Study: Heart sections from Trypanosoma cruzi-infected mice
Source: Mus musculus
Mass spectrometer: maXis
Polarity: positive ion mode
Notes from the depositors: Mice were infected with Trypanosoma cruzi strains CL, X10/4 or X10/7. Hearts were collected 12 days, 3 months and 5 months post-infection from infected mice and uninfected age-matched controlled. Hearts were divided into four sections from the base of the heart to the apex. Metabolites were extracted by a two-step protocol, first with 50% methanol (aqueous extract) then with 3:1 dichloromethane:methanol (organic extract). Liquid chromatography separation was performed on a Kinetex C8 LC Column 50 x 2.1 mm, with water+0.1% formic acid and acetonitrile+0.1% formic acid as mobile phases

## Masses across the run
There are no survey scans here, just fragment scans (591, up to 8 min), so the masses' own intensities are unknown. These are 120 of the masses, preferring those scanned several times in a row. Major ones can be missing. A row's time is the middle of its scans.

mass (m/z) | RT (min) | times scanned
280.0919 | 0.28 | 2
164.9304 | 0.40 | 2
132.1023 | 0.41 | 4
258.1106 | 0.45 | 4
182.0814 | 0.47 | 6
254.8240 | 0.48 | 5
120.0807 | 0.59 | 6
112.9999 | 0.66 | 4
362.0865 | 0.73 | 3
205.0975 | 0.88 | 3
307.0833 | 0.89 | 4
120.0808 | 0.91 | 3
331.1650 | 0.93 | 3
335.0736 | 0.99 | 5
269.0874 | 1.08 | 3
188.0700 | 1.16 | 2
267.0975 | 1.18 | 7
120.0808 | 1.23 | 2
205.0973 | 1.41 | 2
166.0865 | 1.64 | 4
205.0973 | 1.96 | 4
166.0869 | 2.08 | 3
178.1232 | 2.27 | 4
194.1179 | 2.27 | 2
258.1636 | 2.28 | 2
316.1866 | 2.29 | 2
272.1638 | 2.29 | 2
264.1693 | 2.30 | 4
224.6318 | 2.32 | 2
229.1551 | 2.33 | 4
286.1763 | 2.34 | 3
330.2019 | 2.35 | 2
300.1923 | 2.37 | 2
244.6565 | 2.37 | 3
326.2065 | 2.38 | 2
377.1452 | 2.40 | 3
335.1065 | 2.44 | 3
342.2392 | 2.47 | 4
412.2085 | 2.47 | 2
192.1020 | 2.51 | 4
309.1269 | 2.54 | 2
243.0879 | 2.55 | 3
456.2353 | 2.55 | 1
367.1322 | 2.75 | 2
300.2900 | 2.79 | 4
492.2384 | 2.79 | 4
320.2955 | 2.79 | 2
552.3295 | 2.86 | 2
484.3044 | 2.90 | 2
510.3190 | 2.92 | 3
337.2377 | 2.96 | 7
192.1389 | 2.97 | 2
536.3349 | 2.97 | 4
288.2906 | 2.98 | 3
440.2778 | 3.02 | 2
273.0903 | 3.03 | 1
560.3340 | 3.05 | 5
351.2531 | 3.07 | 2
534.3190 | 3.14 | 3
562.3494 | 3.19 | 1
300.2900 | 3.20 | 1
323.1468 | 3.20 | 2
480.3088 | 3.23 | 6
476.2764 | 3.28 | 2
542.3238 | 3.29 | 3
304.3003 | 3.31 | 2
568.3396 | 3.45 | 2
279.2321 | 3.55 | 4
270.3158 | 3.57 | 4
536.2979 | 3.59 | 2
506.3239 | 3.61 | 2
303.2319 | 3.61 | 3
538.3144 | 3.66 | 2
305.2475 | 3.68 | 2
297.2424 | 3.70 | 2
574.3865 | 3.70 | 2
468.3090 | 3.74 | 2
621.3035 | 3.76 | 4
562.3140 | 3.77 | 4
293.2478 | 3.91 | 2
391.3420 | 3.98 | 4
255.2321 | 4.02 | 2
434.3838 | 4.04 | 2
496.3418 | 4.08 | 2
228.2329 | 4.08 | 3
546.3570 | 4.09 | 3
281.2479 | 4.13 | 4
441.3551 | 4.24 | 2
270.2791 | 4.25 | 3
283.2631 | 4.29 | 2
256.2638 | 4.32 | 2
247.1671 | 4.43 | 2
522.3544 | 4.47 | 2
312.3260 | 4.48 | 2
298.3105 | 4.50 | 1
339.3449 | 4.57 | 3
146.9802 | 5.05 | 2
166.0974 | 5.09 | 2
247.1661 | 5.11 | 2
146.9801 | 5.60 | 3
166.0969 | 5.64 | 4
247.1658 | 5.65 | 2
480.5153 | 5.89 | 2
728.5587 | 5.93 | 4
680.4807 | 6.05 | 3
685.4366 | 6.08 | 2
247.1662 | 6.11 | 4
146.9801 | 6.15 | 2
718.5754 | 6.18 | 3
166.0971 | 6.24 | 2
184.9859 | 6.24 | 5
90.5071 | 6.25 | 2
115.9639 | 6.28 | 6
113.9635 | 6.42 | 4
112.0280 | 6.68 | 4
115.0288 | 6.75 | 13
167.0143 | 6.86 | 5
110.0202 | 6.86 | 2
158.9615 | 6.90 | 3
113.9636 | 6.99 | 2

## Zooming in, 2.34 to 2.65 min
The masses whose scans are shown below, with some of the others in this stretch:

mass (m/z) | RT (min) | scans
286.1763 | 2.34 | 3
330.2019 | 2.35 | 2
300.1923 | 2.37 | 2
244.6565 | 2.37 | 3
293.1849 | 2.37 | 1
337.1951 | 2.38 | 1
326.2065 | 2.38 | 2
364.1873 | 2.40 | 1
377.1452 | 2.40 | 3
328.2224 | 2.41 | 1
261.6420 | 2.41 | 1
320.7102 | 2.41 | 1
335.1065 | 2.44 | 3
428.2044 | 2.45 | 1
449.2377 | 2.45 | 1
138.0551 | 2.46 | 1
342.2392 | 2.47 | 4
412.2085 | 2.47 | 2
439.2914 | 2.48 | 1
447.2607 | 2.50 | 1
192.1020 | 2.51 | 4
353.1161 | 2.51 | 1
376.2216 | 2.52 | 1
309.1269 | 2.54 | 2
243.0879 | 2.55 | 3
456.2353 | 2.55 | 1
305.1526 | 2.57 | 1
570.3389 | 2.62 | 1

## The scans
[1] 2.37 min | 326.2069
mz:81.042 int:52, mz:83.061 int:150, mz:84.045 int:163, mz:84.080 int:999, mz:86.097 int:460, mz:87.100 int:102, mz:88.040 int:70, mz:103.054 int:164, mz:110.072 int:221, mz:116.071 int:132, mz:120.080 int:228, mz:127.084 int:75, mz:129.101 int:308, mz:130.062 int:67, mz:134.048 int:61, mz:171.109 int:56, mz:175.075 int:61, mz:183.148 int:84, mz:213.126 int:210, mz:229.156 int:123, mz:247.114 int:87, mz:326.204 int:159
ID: Ion C16H28N3O4+, likely [M+H]+ of C16H27N3O4; structure open. A better scan would help confirm this. (p = 0.76).
Peaks:
- 326.204 = precursor
- 229.156 = C11H21N2O3+ loss of C5H7NO
- 183.148 = C10H19N2O+ loss of C6H9NO3
- 175.075 = C11H11O2+
- 130.062 = C4H8N3O2+ loss of C12H20O2
- 129.101 = C6H13N2O+ loss of C10H15NO3
- 120.080 = C8H10N+
- 116.071 = C5H10NO2+
- 110.072 = C5H8N3+
- 103.054 = C8H7+
- 88.040 = C3H6NO2+
- 86.097 = C5H12N+
- 84.080 = C5H10N+
- 84.045 = C4H6NO+
- 83.061 = C4H7N2+
Possible structures for C16H27N3O4 [M+H]+ (probability):
- Ile-Pro-Pro, CCC(C)C(N)C(=O)N1CCCC1C(=O)N1CCCC1C(=O)O 0.28
- Leu-Pro-Pro, CC(C)CC(N)C(=O)N1CCCC1C(=O)N1CCCC1C(=O)O 0.17
- not listed 0.55

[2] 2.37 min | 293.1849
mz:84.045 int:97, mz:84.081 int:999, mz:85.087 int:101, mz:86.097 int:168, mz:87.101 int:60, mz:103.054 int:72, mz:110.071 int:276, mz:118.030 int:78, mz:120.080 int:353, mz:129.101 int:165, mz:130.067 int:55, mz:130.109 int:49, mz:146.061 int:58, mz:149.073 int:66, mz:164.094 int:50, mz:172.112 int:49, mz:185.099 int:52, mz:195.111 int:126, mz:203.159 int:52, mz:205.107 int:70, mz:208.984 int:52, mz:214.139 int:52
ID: Ion C16H25N2O3+, likely [M+H]+ of C16H24N2O3; structure open. A better scan would help confirm this. (p = 0.71).
Peaks:
- 195.111 = C10H15N2O2+ loss of C6H10O
- 172.112 = C12H14N+ loss of C4H11NO3
- 146.061 = C9H8NO+ loss of C7H17NO2
- 120.080 = C8H10N+ loss of C8H15NO3
- 118.030 = C7H4NO+ loss of C9H21NO2
- 103.054 = C8H7+ loss of C8H18N2O3
- 86.097 = C5H12N+
- 84.081 = C5H10N+
- 84.045 = C4H6NO+

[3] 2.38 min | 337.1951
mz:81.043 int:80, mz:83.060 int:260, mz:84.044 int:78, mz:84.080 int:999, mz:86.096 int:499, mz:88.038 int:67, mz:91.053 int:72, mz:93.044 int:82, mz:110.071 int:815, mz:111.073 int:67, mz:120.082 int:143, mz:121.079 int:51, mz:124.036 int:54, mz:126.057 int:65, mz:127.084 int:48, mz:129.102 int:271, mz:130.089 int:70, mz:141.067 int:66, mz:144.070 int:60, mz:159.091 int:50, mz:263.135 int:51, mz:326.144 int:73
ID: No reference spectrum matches. No formula scored well. Low-mass fragments fit 120.082 C8H10N+, 86.096 C5H12N+, 84.080 C5H10N+. Often a marker: 86.096 (leucine or isoleucine immonium), 84.080 (lysine or pipecolate immonium); isomers are possible.

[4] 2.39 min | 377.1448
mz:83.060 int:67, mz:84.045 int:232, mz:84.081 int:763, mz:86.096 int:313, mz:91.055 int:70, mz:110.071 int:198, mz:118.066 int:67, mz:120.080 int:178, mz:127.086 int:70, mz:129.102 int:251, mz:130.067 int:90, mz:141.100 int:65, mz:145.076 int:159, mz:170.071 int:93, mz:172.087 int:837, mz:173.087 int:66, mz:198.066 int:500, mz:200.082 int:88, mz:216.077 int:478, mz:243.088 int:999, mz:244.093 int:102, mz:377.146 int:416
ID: Likely Riboflavin, Cc1cc2nc3c(=O)[nH]c(=O)nc-3n(CC(O)C(O)C(O)CO)c2cc1C (C17H20N4O6, [M+H]+). (p = 0.79). Class: Pteridines and derivatives.
Peaks:
- 377.146 = precursor
- 216.077 = C11H10N3O2+ loss of C6H11NO4
- 200.082 = C11H10N3O+ loss of C6H11NO5
- 198.066 = C11H8N3O+ loss of C6H13NO5
- 172.087 = C10H10N3+
- 170.071 = C10H8N3+
- 145.076 = C9H9N2+
- 129.102 = C6H13N2O+
- 127.086 = C6H11N2O+
- 120.080 = C8H10N+
- 118.066 = C8H8N+
- 110.071 = C5H8N3+
- 91.055 = C7H7+
- 86.096 = C5H12N+
- 84.081 = C5H10N+
- 84.045 = C4H6NO+
- 83.060 = C4H7N2+
Possible structures for C17H20N4O6 [M+H]+ (probability):
- Riboflavin, Cc1cc2nc3c(=O)[nH]c(=O)nc-3n(CC(O)C(O)C(O)CO)c2cc1C 0.79
- Cc1cc2nc(-c3nnco3)c(=O)n(CC(O)C(O)C(O)CO)c2cc1C 0.07
- Cc1cc2nc3[nH]c(=O)n(CC(O)C(O)C(O)CO)c(=O)c3nc2cc1C 0.06
- not listed 0.08

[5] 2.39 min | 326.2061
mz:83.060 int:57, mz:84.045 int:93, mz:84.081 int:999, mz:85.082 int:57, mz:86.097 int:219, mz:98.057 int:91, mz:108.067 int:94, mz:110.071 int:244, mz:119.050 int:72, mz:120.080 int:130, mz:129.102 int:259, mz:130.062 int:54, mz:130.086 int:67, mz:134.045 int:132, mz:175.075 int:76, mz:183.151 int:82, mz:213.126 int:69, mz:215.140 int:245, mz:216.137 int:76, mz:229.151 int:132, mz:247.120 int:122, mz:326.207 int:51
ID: Ion C16H28N3O4+, likely [M+H]+ of C16H27N3O4; structure open. A better scan would help confirm this. (p = 0.71).
Peaks:
- 326.207 = precursor
- 216.137 = C14H18NO+
- 215.140 = C10H19N2O3+ loss of C6H9NO
- 183.151 = C10H19N2O+ loss of C6H9NO3
- 175.075 = C11H11O2+
- 134.045 = C4H8NO4+ loss of C12H20N2
- 130.086 = C6H12NO2+ loss of C10H16N2O2
- 129.102 = C6H13N2O+ loss of C10H15NO3
- 120.080 = C8H10N+
- 119.050 = C8H7O+
- 110.071 = C5H8N3+
- 108.067 = C3H10NO3+
- 86.097 = C5H12N+
- 84.081 = C5H10N+
- 84.045 = C4H6NO+
- 83.060 = C4H7N2+
Possible structures for C16H27N3O4 [M+H]+ (probability):
- Ile-Pro-Pro, CCC(C)C(N)C(=O)N1CCCC1C(=O)N1CCCC1C(=O)O 0.28
- Leu-Pro-Pro, CC(C)CC(N)C(=O)N1CCCC1C(=O)N1CCCC1C(=O)O 0.17
- not listed 0.55

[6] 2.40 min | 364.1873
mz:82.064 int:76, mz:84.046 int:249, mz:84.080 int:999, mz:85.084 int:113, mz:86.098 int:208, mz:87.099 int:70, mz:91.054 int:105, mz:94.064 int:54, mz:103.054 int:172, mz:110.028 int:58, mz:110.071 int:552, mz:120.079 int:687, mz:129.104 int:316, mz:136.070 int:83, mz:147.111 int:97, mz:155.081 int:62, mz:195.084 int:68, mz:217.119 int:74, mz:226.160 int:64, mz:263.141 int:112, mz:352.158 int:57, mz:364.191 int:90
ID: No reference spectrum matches. Formula candidates: C18H26N3O5+, score 0.21. Low-mass fragments fit 129.104 C6H13N2O+, 103.054 C8H7+, 86.098 C5H12N+, 84.080 C5H10N+, 84.046 C4H6NO+. Often a marker: 86.098 (leucine or isoleucine immonium), 84.080 (lysine or pipecolate immonium), 84.046 (glutamate or glutamine fragment); isomers are possible.

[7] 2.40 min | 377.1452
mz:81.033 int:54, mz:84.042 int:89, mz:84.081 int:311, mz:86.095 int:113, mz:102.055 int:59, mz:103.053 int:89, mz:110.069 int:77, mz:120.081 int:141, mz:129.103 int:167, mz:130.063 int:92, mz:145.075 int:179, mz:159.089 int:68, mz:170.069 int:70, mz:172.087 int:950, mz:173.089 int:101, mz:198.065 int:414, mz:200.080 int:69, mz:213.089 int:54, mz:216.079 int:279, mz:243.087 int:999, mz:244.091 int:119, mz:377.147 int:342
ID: Likely Riboflavin, Cc1cc2nc3c(=O)[nH]c(=O)nc-3n(CC(O)C(O)C(O)CO)c2cc1C (C17H20N4O6, [M+H]+). (p = 0.85). Class: Pteridines and derivatives.
Peaks:
- 377.147 = precursor
- 200.080 = C11H10N3O+ loss of C6H11NO5
- 198.065 = C11H8N3O+ loss of C6H13NO5
- 172.087 = C10H10N3+
- 145.075 = C9H9N2+
- 129.103 = C6H13N2O+
- 120.081 = C8H10N+
- 103.053 = C8H7+
- 102.055 = C4H8NO2+
- 86.095 = C5H12N+
- 84.081 = C5H10N+
- 81.033 = C5H5O+
Possible structures for C17H20N4O6 [M+H]+ (probability):
- Riboflavin, Cc1cc2nc3c(=O)[nH]c(=O)nc-3n(CC(O)C(O)C(O)CO)c2cc1C 0.85
- not listed 0.15

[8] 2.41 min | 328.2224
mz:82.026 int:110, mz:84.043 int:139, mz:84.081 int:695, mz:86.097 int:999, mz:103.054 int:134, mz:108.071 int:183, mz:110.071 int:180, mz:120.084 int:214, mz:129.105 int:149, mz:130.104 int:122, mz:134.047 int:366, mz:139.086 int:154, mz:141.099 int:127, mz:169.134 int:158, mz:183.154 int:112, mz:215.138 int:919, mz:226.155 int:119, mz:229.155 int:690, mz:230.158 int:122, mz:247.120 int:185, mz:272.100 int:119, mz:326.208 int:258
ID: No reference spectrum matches. Formula candidates: C16H30N3O4+, score 0.18. Low-mass fragments fit 103.054 C8H7+, 86.097 C5H12N+, 84.081 C5H10N+. Often a marker: 86.097 (leucine or isoleucine immonium), 84.081 (lysine or pipecolate immonium); isomers are possible.

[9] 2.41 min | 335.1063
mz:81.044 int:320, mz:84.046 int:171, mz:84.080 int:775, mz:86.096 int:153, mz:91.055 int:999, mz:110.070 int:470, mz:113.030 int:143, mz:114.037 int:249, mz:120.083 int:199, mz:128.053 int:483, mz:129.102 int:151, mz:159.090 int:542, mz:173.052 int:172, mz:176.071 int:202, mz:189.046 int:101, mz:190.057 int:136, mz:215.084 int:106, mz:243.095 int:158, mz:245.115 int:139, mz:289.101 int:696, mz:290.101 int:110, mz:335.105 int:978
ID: [M+H]+ of C16H18N2O4S; probably Penicillin G, CC1(C)SC2C(NC(=O)Cc3ccccc3)C(=O)N2C1C(=O)O or a near isomer. (p = 0.72).
Peaks:
- 335.105 = precursor
- 289.101 = C15H17N2O2S+ loss of CH2O2
- 245.115 = C15H17O3+ loss of CH2N2OS
- 243.095 = C14H15N2S+ loss of C2H4O4
- 215.084 = C9H15N2O2S+ loss of C7H4O2
- 189.046 = C10H9N2S+ loss of C6H10O4
- 176.071 = C10H10NO2+ loss of C6H9NO2S
- 129.102 = C6H13N2O+
- 128.053 = C6H10NS+
- 114.037 = C5H8NS+
- 91.055 = C7H7+
- 86.096 = C5H12N+
- 84.080 = C5H10N+
- 84.046 = C4H6NO+
- 81.044 = C4H5N2+

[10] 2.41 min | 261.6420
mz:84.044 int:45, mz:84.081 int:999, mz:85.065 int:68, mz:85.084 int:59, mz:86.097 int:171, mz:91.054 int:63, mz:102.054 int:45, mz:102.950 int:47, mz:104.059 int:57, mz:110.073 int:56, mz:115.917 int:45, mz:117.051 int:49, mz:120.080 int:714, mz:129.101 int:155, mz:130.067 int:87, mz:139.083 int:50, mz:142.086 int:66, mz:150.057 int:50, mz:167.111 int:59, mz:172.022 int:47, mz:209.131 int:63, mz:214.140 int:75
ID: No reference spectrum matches. No formula scored well.

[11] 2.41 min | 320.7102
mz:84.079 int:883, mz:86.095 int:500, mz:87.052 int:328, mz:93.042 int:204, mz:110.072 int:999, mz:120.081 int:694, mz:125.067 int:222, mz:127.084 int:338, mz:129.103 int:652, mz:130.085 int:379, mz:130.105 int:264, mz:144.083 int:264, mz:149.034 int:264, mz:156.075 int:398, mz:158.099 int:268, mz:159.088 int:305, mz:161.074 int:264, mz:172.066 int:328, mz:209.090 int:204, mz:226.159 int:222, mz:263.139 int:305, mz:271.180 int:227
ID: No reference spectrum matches. No formula scored well. Low-mass fragments fit 120.081 C8H10N+. Often a marker: 120.081 (phenylalanine immonium); isomers are possible.

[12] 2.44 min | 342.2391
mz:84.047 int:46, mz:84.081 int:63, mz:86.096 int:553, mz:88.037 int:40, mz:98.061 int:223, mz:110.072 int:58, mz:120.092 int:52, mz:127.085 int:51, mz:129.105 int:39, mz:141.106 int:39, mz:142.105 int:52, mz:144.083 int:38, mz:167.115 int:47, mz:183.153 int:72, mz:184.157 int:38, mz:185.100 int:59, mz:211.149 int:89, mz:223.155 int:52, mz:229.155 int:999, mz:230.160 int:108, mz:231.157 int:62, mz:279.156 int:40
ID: [M+H]+ of C17H31N3O4; probably diprotin A, CCC(C)C(N)C(=O)N1CCCC1C(=O)NC(C(=O)O)C(C)CC or a near isomer. (p = 0.78).
Peaks:
- 229.155 = C11H21N2O3+ loss of C6H11NO
- 211.149 = C16H19+
- 98.061 = C5H8NO+
- 86.096 = C5H12N+
- 84.081 = C5H10N+
Possible structures for C17H31N3O4 [M+H]+ (probability):
- diprotin A, CCC(C)C(N)C(=O)N1CCCC1C(=O)NC(C(=O)O)C(C)CC 0.10
- not listed 0.90

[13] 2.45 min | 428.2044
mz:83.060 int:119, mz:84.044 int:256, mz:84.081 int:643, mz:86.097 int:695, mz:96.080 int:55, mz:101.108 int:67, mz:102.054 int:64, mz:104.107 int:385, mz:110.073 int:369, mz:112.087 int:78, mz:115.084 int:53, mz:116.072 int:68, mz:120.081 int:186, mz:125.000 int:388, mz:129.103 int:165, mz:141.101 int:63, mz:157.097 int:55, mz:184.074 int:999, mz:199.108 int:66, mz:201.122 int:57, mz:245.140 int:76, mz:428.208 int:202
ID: A weak lead: LPC 9:1;O2, C17H34NO9P, [M+H]+. (p = 0.63).
Peaks:
- 428.208 = precursor
- 199.108 = C7H20O4P+
- 184.074 = C5H15NO4P+
- 125.000 = C2H6O4P+
- 120.081 = C8H10N+
- 104.107 = C5H14NO+
- 102.054 = C4H8NO2+
- 96.080 = C6H10N+
- 86.097 = C5H12N+
- 84.081 = C5H10N+
- 84.044 = C4H6NO+

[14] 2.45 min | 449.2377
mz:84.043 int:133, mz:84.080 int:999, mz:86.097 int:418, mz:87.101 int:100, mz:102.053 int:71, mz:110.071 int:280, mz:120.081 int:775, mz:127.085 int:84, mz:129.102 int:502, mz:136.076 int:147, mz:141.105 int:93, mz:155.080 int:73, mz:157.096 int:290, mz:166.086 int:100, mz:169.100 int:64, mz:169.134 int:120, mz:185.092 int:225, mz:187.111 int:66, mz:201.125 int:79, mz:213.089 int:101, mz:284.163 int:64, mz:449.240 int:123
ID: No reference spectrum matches. No formula scored well. Low-mass fragments fit 120.081 C8H10N+, 86.097 C5H12N+, 84.080 C5H10N+. Often a marker: 120.081 (phenylalanine immonium), 86.097 (leucine or isoleucine immonium), 84.080 (lysine or pipecolate immonium); isomers are possible.

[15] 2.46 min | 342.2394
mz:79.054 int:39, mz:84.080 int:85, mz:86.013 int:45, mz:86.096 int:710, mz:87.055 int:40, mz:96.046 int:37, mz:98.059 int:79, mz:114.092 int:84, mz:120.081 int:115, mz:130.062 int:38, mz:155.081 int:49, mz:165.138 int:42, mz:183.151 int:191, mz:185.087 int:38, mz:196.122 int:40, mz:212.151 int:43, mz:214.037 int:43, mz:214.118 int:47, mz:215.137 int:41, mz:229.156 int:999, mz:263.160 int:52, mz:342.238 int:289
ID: Ion C17H32N3O4+, likely [M+H]+ of C17H31N3O4; structure open. (p = 0.93).
Peaks:
- 342.238 = precursor
- 229.156 = C11H21N2O3+ loss of C6H11NO
- 214.118 = C9H16N3O3+ loss of C8H16O
- 165.138 = C10H17N2+ loss of C7H15NO4
- 155.081 = C7H11N2O2+ loss of C10H21NO2
- 120.081 = C8H10N+
- 114.092 = C6H12NO+
- 98.059 = C5H8NO+
- 86.096 = C5H12N+
- 84.080 = C5H10N+
Possible structures for C17H31N3O4 [M+H]+ (probability):
- diprotin A, CCC(C)C(N)C(=O)N1CCCC1C(=O)NC(C(=O)O)C(C)CC 0.10
- Leu-Pro-Ile, CCC(C)C(NC(=O)C1CCCN1C(=O)C(N)CC(C)C)C(=O)O 0.03
- not listed 0.87

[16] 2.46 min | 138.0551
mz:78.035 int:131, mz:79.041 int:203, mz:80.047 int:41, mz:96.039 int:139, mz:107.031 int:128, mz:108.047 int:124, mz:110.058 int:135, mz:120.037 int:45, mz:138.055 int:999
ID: The ion is C7H8NO2+.

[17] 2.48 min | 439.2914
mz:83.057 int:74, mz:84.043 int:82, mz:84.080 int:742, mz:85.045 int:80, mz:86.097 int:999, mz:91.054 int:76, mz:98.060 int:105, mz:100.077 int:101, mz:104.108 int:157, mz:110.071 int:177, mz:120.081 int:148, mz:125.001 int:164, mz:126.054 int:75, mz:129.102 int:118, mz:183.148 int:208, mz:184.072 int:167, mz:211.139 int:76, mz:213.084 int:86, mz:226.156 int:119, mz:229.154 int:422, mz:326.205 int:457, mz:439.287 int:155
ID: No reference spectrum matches. Formula candidates: C22H39N4O5+, score 0.09. Low-mass fragments fit 120.081 C8H10N+, 104.108 C5H14NO+, 86.097 C5H12N+, 84.080 C5H10N+. Often a marker: 104.108 (choline), 84.080 (lysine or pipecolate immonium); isomers are possible.

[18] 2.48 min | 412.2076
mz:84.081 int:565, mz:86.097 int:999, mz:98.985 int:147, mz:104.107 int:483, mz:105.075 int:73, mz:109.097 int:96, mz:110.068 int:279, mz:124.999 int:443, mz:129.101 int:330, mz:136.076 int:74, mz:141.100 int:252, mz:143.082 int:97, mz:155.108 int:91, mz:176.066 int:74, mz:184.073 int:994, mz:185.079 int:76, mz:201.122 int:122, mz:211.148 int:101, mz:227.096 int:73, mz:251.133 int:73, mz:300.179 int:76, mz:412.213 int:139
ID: Ion C17H35NO8P+, likely [M+H]+ of C17H34NO8P; structure open. A better scan would help confirm this. (p = 0.71).
Peaks:
- 412.213 = precursor
- 300.179 = C15H26NO5+
- 211.148 = C16H19+
- 184.073 = C5H15NO4P+
- 155.108 = C9H15O2+
- 136.076 = C8H10NO+
- 124.999 = C2H6O4P+
- 104.107 = C5H14NO+
- 98.985 = H4O4P+
- 86.097 = C5H12N+
- 84.081 = C5H10N+

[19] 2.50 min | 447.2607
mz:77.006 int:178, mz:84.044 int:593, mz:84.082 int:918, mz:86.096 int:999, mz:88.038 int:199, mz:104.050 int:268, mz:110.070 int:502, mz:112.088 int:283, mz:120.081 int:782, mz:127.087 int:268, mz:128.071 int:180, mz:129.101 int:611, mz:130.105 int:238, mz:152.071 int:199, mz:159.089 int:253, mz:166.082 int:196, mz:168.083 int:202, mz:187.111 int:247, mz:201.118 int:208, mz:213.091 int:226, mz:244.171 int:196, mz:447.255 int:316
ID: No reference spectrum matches. Formula candidates: C23H35N4O5+, score 0.08. Low-mass fragments fit 128.071 C6H10NO2+, 120.081 C8H10N+, 104.050 C7H6N+, 88.038 C3H6NO2+, 86.096 C5H12N+, 84.082 C5H10N+, 84.044 C4H6NO+. Often a marker: 120.081 (phenylalanine immonium), 86.096 (leucine or isoleucine immonium), 84.082 (lysine or pipecolate immonium); isomers are possible.

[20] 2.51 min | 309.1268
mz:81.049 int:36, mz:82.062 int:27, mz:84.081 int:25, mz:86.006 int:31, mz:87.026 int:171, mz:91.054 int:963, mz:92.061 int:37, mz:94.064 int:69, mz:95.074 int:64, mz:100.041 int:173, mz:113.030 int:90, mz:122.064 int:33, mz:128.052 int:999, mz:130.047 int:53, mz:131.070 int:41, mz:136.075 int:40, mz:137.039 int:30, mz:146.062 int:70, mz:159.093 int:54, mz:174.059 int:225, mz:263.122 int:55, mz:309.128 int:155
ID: Likely benzylpenilloic acid, CC1(C)SC(CNC(=O)Cc2ccccc2)NC1C(=O)O (C15H20N2O3S, [M+H]+). (p = 0.76). Class: Carboxylic acids and derivatives.
Peaks:
- 309.128 = precursor
- 263.122 = C14H19N2OS+ loss of CH2O2
- 174.059 = C7H12NO2S+ loss of C8H9NO
- 146.062 = C6H12NOS+ loss of C9H9NO2
- 136.075 = C8H10NO+ loss of C7H11NO2S
- 131.070 = C6H11O3+ loss of C9H10N2S
- 128.052 = C6H10NS+ loss of C9H11NO3
- 100.041 = C4H6NO2+
- 94.064 = C6H8N+
- 91.054 = C7H7+ benzyl/tropylium
- 87.026 = C4H7S+
Possible structures for C15H20N2O3S [M+H]+ (probability):
- benzylpenilloic acid, CC1(C)SC(CNC(=O)Cc2ccccc2)NC1C(=O)O 0.76
- not listed 0.24

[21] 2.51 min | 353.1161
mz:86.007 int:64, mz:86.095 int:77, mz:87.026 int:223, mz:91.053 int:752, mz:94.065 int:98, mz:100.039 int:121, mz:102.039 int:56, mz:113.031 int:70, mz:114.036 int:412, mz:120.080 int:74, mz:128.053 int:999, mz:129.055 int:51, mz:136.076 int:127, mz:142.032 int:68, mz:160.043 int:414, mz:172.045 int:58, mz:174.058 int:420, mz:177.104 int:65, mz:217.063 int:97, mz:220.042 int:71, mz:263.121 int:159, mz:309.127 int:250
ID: Tentatively Benzylpenicilloic acid, CC1(C)SC(C(NC(=O)Cc2ccccc2)C(=O)O)NC1C(=O)O (C16H20N2O5S, [M+H]+). (p = 0.67). Class: Carboxylic acids and derivatives.
Peaks:
- 309.127 = C15H21N2O3S+ loss of CO2
- 263.121 = C14H19N2OS+ loss of C2H2O4
- 220.042 = C11H10NO2S+ loss of C5H11NO3
- 217.063 = C8H13N2O3S+ loss of C8H8O2
- 174.058 = C7H12NO2S+ loss of C9H9NO3
- 160.043 = C6H10NO2S+ loss of C10H11NO3
- 142.032 = C6H8NOS+
- 136.076 = C8H10NO+
- 128.053 = C6H10NS+
- 120.080 = C8H10N+
- 114.036 = C5H8NS+
- 100.039 = C4H6NO2+
- 94.065 = C6H8N+
- 91.053 = C7H7+
- 87.026 = C4H7S+
- 86.095 = C5H12N+
- 86.007 = C3H4NS+
Possible structures for C16H20N2O5S [M+H]+ (probability):
- Benzylpenicilloic acid, CC1(C)SC(C(NC(=O)Cc2ccccc2)C(=O)O)NC1C(=O)O 0.67
- CC1(C)C(C(=O)O)N2C(=O)C(NC(=O)Cc3ccccc3)C2[SH]1O 0.07
- not listed 0.26

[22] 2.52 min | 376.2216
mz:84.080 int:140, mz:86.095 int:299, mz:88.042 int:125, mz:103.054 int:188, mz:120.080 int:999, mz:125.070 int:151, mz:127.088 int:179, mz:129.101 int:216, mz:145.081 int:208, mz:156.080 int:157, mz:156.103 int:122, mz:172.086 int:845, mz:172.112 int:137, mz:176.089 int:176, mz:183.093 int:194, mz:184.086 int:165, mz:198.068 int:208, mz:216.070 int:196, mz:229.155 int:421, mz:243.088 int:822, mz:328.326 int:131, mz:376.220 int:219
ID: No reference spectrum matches. No formula scored well. Low-mass fragments fit 156.103 C8H14NO2+, 103.054 C8H7+, 84.080 C5H10N+.

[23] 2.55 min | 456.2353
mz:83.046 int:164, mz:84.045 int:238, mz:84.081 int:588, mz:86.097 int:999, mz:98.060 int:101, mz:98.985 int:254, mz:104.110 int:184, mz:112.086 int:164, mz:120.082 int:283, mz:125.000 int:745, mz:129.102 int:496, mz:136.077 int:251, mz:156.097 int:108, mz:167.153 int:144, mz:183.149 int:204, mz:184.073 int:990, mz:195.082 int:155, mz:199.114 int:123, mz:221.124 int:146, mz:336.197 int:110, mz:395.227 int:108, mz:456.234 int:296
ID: Best ion formula, uncertain: C19H39NO9P+. (p = 0.59).
Peaks:
- 456.234 = precursor
- 195.082 = C14H11O+
- 184.073 = C5H15NO4P+
- 136.077 = C8H10NO+
- 125.000 = C2H6O4P+
- 98.985 = H4O4P+
- 98.060 = C5H8NO+
- 86.097 = C5H12N+
- 84.081 = C5H10N+
- 84.045 = C4H6NO+
Possible structures for C19H38NO9P [M+H]+ (probability):
- CCCCCC(=O)OC(COC(=O)CCCCO)COP(=O)([O-])OCC[N+](C)(C)C (in silico) 0.13
- not listed 0.87

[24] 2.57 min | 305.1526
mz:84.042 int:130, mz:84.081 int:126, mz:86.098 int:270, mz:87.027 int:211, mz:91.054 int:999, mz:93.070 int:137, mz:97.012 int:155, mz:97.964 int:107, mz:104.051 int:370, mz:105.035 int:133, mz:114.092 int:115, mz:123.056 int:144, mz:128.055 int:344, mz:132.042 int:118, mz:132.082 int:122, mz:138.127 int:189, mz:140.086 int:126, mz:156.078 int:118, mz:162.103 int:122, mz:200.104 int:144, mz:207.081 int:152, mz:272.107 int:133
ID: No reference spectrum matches. No formula scored well. Low-mass fragments fit 132.082 C9H10N+, 114.092 C6H12NO+, 93.070 C7H9+, 91.054 C7H7+, 86.098 C5H12N+, 84.081 C5H10N+. Often a marker: 91.054 (benzyl or tropylium), 86.098 (leucine or isoleucine immonium); isomers are possible.

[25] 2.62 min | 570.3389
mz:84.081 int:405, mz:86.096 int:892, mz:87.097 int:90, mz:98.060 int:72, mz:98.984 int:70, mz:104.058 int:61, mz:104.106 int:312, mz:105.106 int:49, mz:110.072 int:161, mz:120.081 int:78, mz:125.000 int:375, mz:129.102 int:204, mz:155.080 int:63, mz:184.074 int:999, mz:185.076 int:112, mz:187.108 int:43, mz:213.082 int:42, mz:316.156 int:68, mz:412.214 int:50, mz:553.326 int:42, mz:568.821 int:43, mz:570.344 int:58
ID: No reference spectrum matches. No formula scored well. Low-mass fragments fit 120.081 C8H10N+, 104.106 C5H14NO+, 86.096 C5H12N+, 84.081 C5H10N+. Often a marker: 104.106 (choline), 84.081 (lysine or pipecolate immonium); isomers are possible.

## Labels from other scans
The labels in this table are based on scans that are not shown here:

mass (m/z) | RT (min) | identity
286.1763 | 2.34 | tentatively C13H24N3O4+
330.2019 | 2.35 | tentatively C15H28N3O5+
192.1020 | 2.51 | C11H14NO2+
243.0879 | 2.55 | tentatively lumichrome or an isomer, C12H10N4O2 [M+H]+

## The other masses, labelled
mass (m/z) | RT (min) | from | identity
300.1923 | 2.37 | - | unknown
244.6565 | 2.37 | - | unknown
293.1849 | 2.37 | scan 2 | probably C16H24N2O3 [M+H]+
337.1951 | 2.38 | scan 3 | unknown
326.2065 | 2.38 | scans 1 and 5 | probably C16H27N3O4 [M+H]+
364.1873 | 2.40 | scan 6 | unknown
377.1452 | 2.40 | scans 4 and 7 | likely Riboflavin, C17H20N4O6 [M+H]+
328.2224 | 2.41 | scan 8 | unknown
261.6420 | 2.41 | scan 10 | unknown
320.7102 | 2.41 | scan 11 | unknown
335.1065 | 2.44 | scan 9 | likely Penicillin G or an isomer, C16H18N2O4S [M+H]+
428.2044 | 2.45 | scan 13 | tentatively LPC 9:1;O2, C17H34NO9P [M+H]+
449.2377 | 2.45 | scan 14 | unknown
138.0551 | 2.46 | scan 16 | probably C7H8NO2+
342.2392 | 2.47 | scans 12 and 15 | likely diprotin A or an isomer, C17H31N3O4 [M+H]+
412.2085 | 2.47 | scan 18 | probably C17H34NO8P [M+H]+
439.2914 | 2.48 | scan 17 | unknown
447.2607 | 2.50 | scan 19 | unknown
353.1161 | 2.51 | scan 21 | tentatively Benzylpenicilloic acid, C16H20N2O5S [M+H]+
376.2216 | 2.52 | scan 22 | unknown
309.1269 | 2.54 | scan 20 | likely benzylpenilloic acid, C15H20N2O3S [M+H]+
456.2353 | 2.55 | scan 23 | tentatively C19H39NO9P+
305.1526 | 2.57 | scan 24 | unknown
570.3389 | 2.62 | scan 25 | unknown